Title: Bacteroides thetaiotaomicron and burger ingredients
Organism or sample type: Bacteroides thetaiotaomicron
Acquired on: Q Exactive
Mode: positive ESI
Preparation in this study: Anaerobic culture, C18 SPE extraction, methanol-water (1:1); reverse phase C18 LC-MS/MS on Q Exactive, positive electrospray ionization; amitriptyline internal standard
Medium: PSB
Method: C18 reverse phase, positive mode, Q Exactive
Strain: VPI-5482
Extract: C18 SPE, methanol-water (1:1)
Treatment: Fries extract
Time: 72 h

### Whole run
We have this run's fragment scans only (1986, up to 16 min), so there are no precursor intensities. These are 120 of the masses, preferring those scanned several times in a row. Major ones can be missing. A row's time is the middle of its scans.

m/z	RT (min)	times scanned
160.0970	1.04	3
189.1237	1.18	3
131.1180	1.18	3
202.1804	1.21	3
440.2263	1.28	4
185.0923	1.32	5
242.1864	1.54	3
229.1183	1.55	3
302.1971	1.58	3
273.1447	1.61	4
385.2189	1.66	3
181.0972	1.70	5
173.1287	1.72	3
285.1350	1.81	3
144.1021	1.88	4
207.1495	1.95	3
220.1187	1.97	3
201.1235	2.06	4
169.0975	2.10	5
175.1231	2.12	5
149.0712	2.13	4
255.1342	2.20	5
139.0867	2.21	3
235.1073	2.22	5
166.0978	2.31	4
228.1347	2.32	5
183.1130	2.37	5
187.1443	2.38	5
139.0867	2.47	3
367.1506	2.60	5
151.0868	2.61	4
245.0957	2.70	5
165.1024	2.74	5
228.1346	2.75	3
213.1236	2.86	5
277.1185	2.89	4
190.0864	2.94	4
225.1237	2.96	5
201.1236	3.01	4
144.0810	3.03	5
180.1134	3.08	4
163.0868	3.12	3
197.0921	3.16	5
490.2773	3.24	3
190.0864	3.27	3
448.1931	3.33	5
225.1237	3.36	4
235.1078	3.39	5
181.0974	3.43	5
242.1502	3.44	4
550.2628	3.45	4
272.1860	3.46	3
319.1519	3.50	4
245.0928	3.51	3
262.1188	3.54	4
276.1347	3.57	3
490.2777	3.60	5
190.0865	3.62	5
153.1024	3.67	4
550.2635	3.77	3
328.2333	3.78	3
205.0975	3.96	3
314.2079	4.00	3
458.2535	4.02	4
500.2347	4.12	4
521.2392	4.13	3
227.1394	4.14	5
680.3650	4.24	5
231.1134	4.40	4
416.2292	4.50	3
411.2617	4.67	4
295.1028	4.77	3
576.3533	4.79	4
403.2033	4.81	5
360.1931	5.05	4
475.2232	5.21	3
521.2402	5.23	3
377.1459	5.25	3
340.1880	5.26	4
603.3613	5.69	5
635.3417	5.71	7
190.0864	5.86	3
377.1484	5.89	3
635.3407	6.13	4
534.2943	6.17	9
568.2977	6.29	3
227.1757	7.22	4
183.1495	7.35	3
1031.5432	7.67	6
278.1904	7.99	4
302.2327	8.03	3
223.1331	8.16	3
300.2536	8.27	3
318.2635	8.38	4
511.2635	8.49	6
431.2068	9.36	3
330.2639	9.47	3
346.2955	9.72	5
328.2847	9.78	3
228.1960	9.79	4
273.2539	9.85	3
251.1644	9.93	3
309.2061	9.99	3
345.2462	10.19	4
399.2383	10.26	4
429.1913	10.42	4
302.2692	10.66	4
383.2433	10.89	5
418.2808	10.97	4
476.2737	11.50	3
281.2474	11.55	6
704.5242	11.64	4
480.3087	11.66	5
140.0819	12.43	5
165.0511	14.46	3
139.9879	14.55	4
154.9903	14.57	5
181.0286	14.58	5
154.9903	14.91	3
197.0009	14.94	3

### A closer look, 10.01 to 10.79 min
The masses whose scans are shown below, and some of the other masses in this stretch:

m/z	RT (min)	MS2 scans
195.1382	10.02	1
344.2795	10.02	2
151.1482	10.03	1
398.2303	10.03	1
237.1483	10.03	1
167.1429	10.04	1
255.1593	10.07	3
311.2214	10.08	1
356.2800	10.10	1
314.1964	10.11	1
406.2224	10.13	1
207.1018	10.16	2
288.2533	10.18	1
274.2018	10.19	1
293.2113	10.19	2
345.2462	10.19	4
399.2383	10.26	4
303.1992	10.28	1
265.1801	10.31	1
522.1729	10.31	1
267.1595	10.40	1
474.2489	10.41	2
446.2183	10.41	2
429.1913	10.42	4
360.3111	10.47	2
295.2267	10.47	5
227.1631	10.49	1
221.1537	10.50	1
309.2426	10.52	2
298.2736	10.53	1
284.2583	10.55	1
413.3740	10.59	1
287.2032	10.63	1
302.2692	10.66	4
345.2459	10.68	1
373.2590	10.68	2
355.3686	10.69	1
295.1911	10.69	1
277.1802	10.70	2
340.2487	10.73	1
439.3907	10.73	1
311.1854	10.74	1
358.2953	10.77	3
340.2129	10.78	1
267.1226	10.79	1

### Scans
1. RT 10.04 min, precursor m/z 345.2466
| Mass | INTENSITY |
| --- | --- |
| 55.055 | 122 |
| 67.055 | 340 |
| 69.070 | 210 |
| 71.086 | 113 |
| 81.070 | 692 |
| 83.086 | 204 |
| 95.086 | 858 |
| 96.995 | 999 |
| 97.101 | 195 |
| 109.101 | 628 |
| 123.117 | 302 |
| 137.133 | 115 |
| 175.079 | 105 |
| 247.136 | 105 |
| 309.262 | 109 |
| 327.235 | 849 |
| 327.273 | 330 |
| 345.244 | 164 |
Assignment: Tentative formulas, best first: C19H37O3S+, score 0.63. Losses from the precursor: H2O to 327.235. Fragments with one fitting formula: 123.117 C9H15+, 109.101 C8H13+, 95.086 C7H11+, 81.070 C6H9+, 67.055 C5H7+.

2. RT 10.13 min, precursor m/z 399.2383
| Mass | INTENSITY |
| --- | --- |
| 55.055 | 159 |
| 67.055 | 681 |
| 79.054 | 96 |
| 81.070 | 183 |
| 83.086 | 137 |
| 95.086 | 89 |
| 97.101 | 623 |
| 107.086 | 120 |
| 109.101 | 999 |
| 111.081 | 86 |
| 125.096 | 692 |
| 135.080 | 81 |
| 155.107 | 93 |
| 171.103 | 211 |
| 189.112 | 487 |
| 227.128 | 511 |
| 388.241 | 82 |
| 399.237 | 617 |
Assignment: Ion C21H35O7+, likely [M+H]+ of C21H34O7; structure open. Estimated probability 0.71.

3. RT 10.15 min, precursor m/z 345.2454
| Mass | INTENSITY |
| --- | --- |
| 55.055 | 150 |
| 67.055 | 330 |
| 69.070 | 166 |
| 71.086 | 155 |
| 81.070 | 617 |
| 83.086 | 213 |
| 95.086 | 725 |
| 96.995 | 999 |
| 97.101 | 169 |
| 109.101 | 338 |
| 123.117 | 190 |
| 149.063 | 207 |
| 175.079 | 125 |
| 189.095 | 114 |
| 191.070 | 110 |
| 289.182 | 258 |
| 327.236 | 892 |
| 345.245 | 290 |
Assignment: Tentative formulas, best first: C19H37O3S+, score 0.50. Losses from the precursor: H2O to 327.236, C4H8 to 289.182. Fragments with one fitting formula: 109.101 C8H13+, 95.086 C7H11+, 83.086 C6H11+, 81.070 C6H9+, 67.055 C5H7+.

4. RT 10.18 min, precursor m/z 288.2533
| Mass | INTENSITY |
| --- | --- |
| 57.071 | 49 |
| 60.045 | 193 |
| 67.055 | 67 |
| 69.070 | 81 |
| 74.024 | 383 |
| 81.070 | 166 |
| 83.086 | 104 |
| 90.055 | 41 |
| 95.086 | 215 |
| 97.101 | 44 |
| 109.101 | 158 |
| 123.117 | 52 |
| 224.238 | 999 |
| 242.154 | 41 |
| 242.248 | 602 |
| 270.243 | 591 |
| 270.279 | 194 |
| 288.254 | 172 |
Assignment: Ion C16H34NO3+, likely [M+H]+ of C16H33NO3; structure open. Estimated probability 0.95.
Chance of each structure for C16H33NO3 [M+H]+:
- CCCCCCCCCCCCCC(O)C(N)C(=O)O (in silico): 0.15
- none of these: 0.85

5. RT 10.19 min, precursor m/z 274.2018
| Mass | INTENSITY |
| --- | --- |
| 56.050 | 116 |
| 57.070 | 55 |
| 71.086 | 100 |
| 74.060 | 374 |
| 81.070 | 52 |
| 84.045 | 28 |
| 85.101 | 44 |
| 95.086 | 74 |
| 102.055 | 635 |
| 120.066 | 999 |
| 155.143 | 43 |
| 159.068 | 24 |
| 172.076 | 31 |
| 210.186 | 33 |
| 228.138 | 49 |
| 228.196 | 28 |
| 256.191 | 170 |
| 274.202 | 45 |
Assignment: Fragments: 256.191 C14H26NO3+, 120.066 C4H10NO3+, 102.055 C4H8NO2+, 74.060 C3H8NO+, 71.086 C5H11+, 56.050 C3H6N+. Ion C14H28NO4+, likely [M+H]+ of C14H27NO4; structure open. Estimated probability 0.99. Likely class: Carboxylic acids and derivatives.
Chance of each structure for C14H27NO4 [M+H]+:
- Thr-C10:0, CCCCCCCCCC(=O)NC(C(=O)O)C(C)O (in silico): 0.11
- none of these: 0.89

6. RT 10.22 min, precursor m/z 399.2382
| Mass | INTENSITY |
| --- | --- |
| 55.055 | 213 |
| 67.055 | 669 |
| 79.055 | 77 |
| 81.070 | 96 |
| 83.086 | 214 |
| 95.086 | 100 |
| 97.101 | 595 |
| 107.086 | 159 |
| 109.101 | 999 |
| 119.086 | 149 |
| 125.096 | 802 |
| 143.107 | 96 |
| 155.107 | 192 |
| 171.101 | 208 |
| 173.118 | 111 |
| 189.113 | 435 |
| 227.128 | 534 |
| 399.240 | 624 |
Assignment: Ion C21H35O7+, likely [M+H]+ of C21H34O7; structure open. Estimated probability 0.71.

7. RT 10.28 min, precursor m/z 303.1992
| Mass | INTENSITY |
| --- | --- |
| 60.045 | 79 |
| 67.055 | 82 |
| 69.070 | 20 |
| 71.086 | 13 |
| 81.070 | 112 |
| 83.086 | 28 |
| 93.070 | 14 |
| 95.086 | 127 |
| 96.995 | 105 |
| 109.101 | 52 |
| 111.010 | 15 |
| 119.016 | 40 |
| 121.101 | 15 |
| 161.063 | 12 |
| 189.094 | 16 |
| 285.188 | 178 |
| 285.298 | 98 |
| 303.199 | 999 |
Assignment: Fragment formulas: 285.188 C16H29O2S+, 109.101 C8H13+, 96.995 CH5O3S+, 95.086 C7H11+, 81.070 C6H9+, 67.055 C5H7+. Tentative composition C16H31O3S+. Estimated probability 0.56.

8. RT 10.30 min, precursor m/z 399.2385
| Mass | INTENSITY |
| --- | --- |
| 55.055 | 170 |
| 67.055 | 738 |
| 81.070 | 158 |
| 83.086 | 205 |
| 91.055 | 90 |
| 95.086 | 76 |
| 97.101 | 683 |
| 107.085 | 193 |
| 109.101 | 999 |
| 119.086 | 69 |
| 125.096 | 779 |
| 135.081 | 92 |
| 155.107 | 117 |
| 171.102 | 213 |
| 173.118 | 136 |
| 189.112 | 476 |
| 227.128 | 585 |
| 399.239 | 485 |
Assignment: Assigned ions: 125.096 C8H13O+, 109.101 C8H13+, 67.055 C5H7+. Ion C21H35O7+, likely [M+H]+ of C21H34O7; structure open. Estimated probability 0.72.

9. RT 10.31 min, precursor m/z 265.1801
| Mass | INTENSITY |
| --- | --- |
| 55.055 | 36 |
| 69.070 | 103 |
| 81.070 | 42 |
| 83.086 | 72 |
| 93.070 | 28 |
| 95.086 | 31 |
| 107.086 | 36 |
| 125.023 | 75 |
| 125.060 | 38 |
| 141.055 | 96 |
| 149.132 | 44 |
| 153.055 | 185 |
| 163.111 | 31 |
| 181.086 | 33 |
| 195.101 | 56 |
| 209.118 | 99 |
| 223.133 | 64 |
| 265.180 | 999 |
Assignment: Ion C16H25O3+, likely [M+H]+ of C16H24O3; structure open. Estimated probability 0.82.
Chance of each structure for C16H24O3 [M+H]+:
- C=CCCCCCCCCc1cc(OC)cc(=O)o1 (in silico): 0.18
- none of these: 0.82

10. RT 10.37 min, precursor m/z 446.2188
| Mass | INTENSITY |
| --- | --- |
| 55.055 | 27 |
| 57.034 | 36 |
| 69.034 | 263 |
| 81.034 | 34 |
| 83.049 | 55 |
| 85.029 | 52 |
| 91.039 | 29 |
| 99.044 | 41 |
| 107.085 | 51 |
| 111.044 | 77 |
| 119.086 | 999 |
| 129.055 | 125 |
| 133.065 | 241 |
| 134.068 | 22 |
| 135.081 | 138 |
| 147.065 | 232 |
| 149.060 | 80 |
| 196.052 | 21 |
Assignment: Tentative composition C24H32NO7+. Another ion of the same compound would help confirm this. Estimated probability 0.56.

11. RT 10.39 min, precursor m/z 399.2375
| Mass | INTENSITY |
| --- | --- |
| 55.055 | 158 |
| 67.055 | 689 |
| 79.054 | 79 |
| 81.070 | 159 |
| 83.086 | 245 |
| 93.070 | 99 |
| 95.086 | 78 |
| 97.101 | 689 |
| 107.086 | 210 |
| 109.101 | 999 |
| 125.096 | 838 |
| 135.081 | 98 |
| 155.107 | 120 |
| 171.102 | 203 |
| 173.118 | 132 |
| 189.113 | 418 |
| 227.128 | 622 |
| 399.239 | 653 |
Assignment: Ion C21H35O7+, likely [M+H]+ of C21H34O7; structure open. Estimated probability 0.72.

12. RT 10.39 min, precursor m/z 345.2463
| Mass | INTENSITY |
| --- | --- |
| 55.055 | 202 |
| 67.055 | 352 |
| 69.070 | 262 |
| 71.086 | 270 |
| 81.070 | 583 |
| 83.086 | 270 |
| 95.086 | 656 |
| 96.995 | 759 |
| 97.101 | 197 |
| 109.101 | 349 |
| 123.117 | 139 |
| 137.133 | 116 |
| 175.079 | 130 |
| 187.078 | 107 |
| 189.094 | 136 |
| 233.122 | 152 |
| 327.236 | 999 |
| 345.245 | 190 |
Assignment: Tentative formulas, best first: C19H37O3S+, score 0.75. Under C19H37O3S+: fragment formulas: 327.236 C19H35O2S+, 96.995 CH5O3S+, 95.086 C7H11+. Losses from the precursor: H2O to 327.236.

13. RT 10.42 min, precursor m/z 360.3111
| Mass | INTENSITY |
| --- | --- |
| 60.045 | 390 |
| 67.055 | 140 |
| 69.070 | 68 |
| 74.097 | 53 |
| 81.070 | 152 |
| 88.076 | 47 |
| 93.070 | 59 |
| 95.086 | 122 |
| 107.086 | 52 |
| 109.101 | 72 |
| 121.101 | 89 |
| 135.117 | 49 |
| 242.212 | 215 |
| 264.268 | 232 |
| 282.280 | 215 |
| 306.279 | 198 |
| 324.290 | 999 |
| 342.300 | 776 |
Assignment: Assigned product ions: 342.300 C20H40NO3+, 324.290 C20H38NO2+. Ion C20H42NO4+, likely [M+H]+ of C20H41NO4; structure open. Estimated probability 0.98.

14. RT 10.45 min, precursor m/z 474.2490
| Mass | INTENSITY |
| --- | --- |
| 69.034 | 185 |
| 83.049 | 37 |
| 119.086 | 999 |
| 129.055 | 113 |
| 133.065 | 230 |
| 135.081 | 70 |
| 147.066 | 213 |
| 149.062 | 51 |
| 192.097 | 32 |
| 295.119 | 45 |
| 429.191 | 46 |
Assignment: Tentative formulas, best first: C26H36NO7+, score 0.86. Fragments with one fitting formula: 147.066 C6H11O4+, 135.081 C9H11O+, 129.055 C6H9O3+, 119.086 C9H11+, 69.034 C4H5O+.

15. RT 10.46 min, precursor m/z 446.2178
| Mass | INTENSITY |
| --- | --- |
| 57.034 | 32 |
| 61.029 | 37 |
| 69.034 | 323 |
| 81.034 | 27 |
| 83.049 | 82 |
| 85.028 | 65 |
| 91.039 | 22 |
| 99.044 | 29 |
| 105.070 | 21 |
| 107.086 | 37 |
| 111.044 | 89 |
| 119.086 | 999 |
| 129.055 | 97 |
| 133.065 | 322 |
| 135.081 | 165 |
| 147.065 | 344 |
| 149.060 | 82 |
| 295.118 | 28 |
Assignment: Ion formula C24H32NO7+; adduct and structure open. Another ion of the same compound would help confirm this. Estimated probability 0.90.

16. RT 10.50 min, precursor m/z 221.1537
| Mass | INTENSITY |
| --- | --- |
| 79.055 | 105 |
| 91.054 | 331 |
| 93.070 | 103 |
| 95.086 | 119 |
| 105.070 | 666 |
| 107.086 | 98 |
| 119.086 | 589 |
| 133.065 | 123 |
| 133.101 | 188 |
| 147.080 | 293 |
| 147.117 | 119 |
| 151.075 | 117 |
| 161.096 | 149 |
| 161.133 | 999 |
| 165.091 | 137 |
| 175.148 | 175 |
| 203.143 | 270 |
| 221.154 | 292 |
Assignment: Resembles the [M+H-H2O]+ spectrum of Dihydrojasmonic Acid (CCCCCC1C(=O)CCC1CC(=O)O, m/z 195.1380); the precursor differs by +C2H2. That gives C14H21O2+. Reads as C2H2 more (two carbons and a double bond). Treat the relationship as a lead only.

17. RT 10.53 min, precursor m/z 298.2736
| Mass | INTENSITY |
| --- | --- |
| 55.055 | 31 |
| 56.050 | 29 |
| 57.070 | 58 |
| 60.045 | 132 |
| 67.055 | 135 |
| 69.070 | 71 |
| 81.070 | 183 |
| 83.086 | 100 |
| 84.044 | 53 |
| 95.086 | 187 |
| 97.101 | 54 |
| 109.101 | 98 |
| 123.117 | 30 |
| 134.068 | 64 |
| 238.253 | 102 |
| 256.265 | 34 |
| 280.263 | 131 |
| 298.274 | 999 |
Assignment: Assigned product ions: 280.263 C18H34NO+, 238.253 C16H32N+, 95.086 C7H11+, 81.070 C6H9+, 67.055 C5H7+, 60.045 C2H6NO+. Ion formula C18H36NO2+; adduct and structure open. Estimated probability 1.00.

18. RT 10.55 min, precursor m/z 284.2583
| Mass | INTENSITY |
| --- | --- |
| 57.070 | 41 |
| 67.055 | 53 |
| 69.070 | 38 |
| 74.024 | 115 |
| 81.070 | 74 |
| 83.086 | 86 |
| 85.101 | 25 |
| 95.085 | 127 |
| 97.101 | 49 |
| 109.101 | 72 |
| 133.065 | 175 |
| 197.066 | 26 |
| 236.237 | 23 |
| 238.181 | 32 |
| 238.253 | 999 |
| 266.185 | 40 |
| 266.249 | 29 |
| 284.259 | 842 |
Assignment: Ion formula C17H34NO2+; adduct and structure open. Estimated probability 1.00.

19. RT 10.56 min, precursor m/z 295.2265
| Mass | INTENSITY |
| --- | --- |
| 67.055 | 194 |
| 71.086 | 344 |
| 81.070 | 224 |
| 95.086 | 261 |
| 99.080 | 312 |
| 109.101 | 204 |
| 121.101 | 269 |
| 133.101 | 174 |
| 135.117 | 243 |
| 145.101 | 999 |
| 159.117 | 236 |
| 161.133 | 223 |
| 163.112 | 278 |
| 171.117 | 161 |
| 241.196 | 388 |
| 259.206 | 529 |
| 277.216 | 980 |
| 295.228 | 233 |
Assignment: Probably FA 18:3;O, C18H30O3, as [M+H]+. Estimated probability 0.82.

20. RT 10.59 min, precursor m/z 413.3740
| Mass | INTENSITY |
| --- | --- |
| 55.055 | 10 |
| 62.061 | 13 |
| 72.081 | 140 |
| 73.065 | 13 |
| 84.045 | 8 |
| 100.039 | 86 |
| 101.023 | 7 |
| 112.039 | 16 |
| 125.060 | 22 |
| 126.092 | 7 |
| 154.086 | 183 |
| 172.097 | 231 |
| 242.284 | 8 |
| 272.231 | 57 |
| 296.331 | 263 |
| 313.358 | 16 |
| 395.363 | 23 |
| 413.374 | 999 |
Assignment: Ion C24H49N2O3+, likely [M+H]+ of C24H48N2O3; structure open. Estimated probability 0.99. Likely class: Fatty Acyls.
Chance of each structure for C24H48N2O3 [M+H]+:
- CCCCCCCCCCCCCCCCNCCCCNC(=O)CCC(=O)O (in silico): 0.21
- none of these: 0.79

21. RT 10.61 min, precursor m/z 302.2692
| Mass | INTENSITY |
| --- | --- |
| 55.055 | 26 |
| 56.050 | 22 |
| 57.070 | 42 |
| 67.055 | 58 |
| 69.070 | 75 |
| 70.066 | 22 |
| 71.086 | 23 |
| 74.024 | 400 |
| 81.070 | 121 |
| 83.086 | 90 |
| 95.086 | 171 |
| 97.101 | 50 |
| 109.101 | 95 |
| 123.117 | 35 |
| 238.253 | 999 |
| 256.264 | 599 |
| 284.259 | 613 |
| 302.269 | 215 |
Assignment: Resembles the [M+H]+ spectrum of *NC(CO)C(=O)O with * = one 18:1 alkyl chain (m/z 356.3159); the precursor differs by -C4H6. Likely C17H35NO3, observed as [M+H]+. The link is tentative.

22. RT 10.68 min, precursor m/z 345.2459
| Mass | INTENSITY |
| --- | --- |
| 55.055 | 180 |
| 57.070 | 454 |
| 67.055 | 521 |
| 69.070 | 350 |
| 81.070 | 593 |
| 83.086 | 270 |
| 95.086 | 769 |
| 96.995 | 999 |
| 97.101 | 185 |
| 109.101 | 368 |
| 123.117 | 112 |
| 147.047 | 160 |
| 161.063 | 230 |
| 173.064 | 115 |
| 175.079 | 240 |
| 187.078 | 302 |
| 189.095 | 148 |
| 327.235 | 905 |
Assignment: Tentative formulas, best first: C19H37O3S+, score 0.74. Losses from the precursor: H2O to 327.235. Fragments with one fitting formula: 109.101 C8H13+, 95.086 C7H11+, 81.070 C6H9+, 67.055 C5H7+, 57.070 C4H9+.

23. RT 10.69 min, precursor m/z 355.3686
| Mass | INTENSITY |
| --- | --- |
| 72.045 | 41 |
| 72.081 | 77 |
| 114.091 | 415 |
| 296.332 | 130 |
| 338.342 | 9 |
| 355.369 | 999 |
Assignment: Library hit: CCCCCCCCCCCCCCCCNCCCCNC(C)=O; C22H46N2O; [M+H]+. Chain isomers are possible.

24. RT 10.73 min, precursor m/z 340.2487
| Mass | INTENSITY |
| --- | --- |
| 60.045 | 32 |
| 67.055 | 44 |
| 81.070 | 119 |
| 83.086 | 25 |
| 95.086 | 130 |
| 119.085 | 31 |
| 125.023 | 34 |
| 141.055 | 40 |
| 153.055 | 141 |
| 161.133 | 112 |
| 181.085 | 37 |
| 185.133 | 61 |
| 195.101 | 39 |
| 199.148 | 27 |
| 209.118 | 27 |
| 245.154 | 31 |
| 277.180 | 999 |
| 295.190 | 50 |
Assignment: Assigned product ions: 277.180 C17H25O3+, 185.133 C14H17+, 161.133 C12H17+, 153.055 C8H9O3+, 95.086 C7H11+, 81.070 C6H9+. Ion formula C19H34NO4+; adduct and structure open. Estimated probability 0.99.

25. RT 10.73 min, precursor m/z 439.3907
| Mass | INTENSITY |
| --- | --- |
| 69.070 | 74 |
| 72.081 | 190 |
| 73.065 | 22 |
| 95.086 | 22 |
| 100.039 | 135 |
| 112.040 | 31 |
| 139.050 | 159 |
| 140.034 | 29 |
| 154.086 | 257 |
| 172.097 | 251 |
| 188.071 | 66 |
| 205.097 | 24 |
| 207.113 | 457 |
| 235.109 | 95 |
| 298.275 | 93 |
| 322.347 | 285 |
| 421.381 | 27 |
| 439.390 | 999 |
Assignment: C26H51N2O3+ fits the precursor's mass; [M+H]+ of C26H50N2O3. Structure not assigned.

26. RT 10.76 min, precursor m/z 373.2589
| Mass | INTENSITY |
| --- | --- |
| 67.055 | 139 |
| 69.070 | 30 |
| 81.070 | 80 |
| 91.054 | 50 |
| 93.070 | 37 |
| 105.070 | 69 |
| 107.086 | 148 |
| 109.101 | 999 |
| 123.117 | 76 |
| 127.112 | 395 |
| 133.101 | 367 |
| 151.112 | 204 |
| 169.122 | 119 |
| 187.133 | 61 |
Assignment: Assigned ions: 127.112 C8H15O+, 109.101 C8H13+. Ion formula C20H37O6+; adduct and structure open. Estimated probability 1.00.
Chance of each structure:
- verbalactone, CCCCCC1CC(O)CC(=O)OC(CCCCC)CC(O)CC(=O)O1 as [M+H]+: 0.09
- 4-Hydroxy-10-methyl-2-oxecanone, CC1CCCCCC(O)CC(=O)O1 as [2M+H]+: 0.04
- 4-hydroxy-6-(3-methylbutyl)oxan-2-one, CC(C)CCC1CC(O)CC(=O)O1 as [2M+H]+: 0.04
- 4-hydroxy-6-pentyloxan-2-one, CCCCCC1CC(O)CC(=O)O1 as [2M+H]+: 0.03
- none of these: 0.80

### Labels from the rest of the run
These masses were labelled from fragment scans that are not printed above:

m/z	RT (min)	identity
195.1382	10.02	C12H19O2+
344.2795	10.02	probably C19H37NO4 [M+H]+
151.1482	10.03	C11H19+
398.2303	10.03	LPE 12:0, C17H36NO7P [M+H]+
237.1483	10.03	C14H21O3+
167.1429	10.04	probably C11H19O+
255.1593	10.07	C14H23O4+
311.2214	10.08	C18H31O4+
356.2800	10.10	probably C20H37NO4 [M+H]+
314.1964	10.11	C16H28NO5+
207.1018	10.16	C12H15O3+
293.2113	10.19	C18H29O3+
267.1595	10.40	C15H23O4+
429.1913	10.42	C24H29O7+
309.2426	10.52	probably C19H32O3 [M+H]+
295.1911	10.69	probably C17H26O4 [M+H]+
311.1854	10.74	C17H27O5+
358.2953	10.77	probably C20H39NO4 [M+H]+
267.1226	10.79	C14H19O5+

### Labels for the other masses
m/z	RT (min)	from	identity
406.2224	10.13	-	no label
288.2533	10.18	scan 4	probably C16H33NO3 [M+H]+
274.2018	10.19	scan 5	probably C14H27NO4 [M+H]+
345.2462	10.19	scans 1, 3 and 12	no label
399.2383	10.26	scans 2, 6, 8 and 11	probably C21H34O7 [M+H]+
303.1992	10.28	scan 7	tentatively C16H31O3S+
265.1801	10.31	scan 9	probably C16H24O3 [M+H]+
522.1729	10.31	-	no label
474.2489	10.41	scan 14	no label
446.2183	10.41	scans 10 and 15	tentatively C24H32NO7+
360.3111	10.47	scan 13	probably C20H41NO4 [M+H]+
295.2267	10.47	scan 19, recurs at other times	likely FA 18:3;O, C18H30O3 [M+H]+ (perhaps background, or a peak's tail)
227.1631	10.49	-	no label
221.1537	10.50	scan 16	C14H21O2+
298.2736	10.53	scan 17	C18H36NO2+
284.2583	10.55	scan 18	C17H34NO2+
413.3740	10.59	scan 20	probably C24H48N2O3 [M+H]+
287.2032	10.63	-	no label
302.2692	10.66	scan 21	probably C17H35NO3 [M+H]+
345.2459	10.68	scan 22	no label
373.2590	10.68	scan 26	C20H37O6+
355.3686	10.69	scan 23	putatively CCCCCCCCCCCCCCCCNCCCCNC(C)=O or an isomer, C22H46N2O [M+H]+, usually a lab contaminant
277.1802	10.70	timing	probably [M+H-H2O]+ of the molecule that gives 295.1911 (C17H26O4)
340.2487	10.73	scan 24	C19H34NO4+
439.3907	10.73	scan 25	probably C26H50N2O3 [M+H]+
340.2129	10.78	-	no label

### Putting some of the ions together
- At 10.69 min, 2 masses probably come from one molecule, C17H26O4: 295.1911 [M+H]+ and 277.1802 [M+H-H2O]+.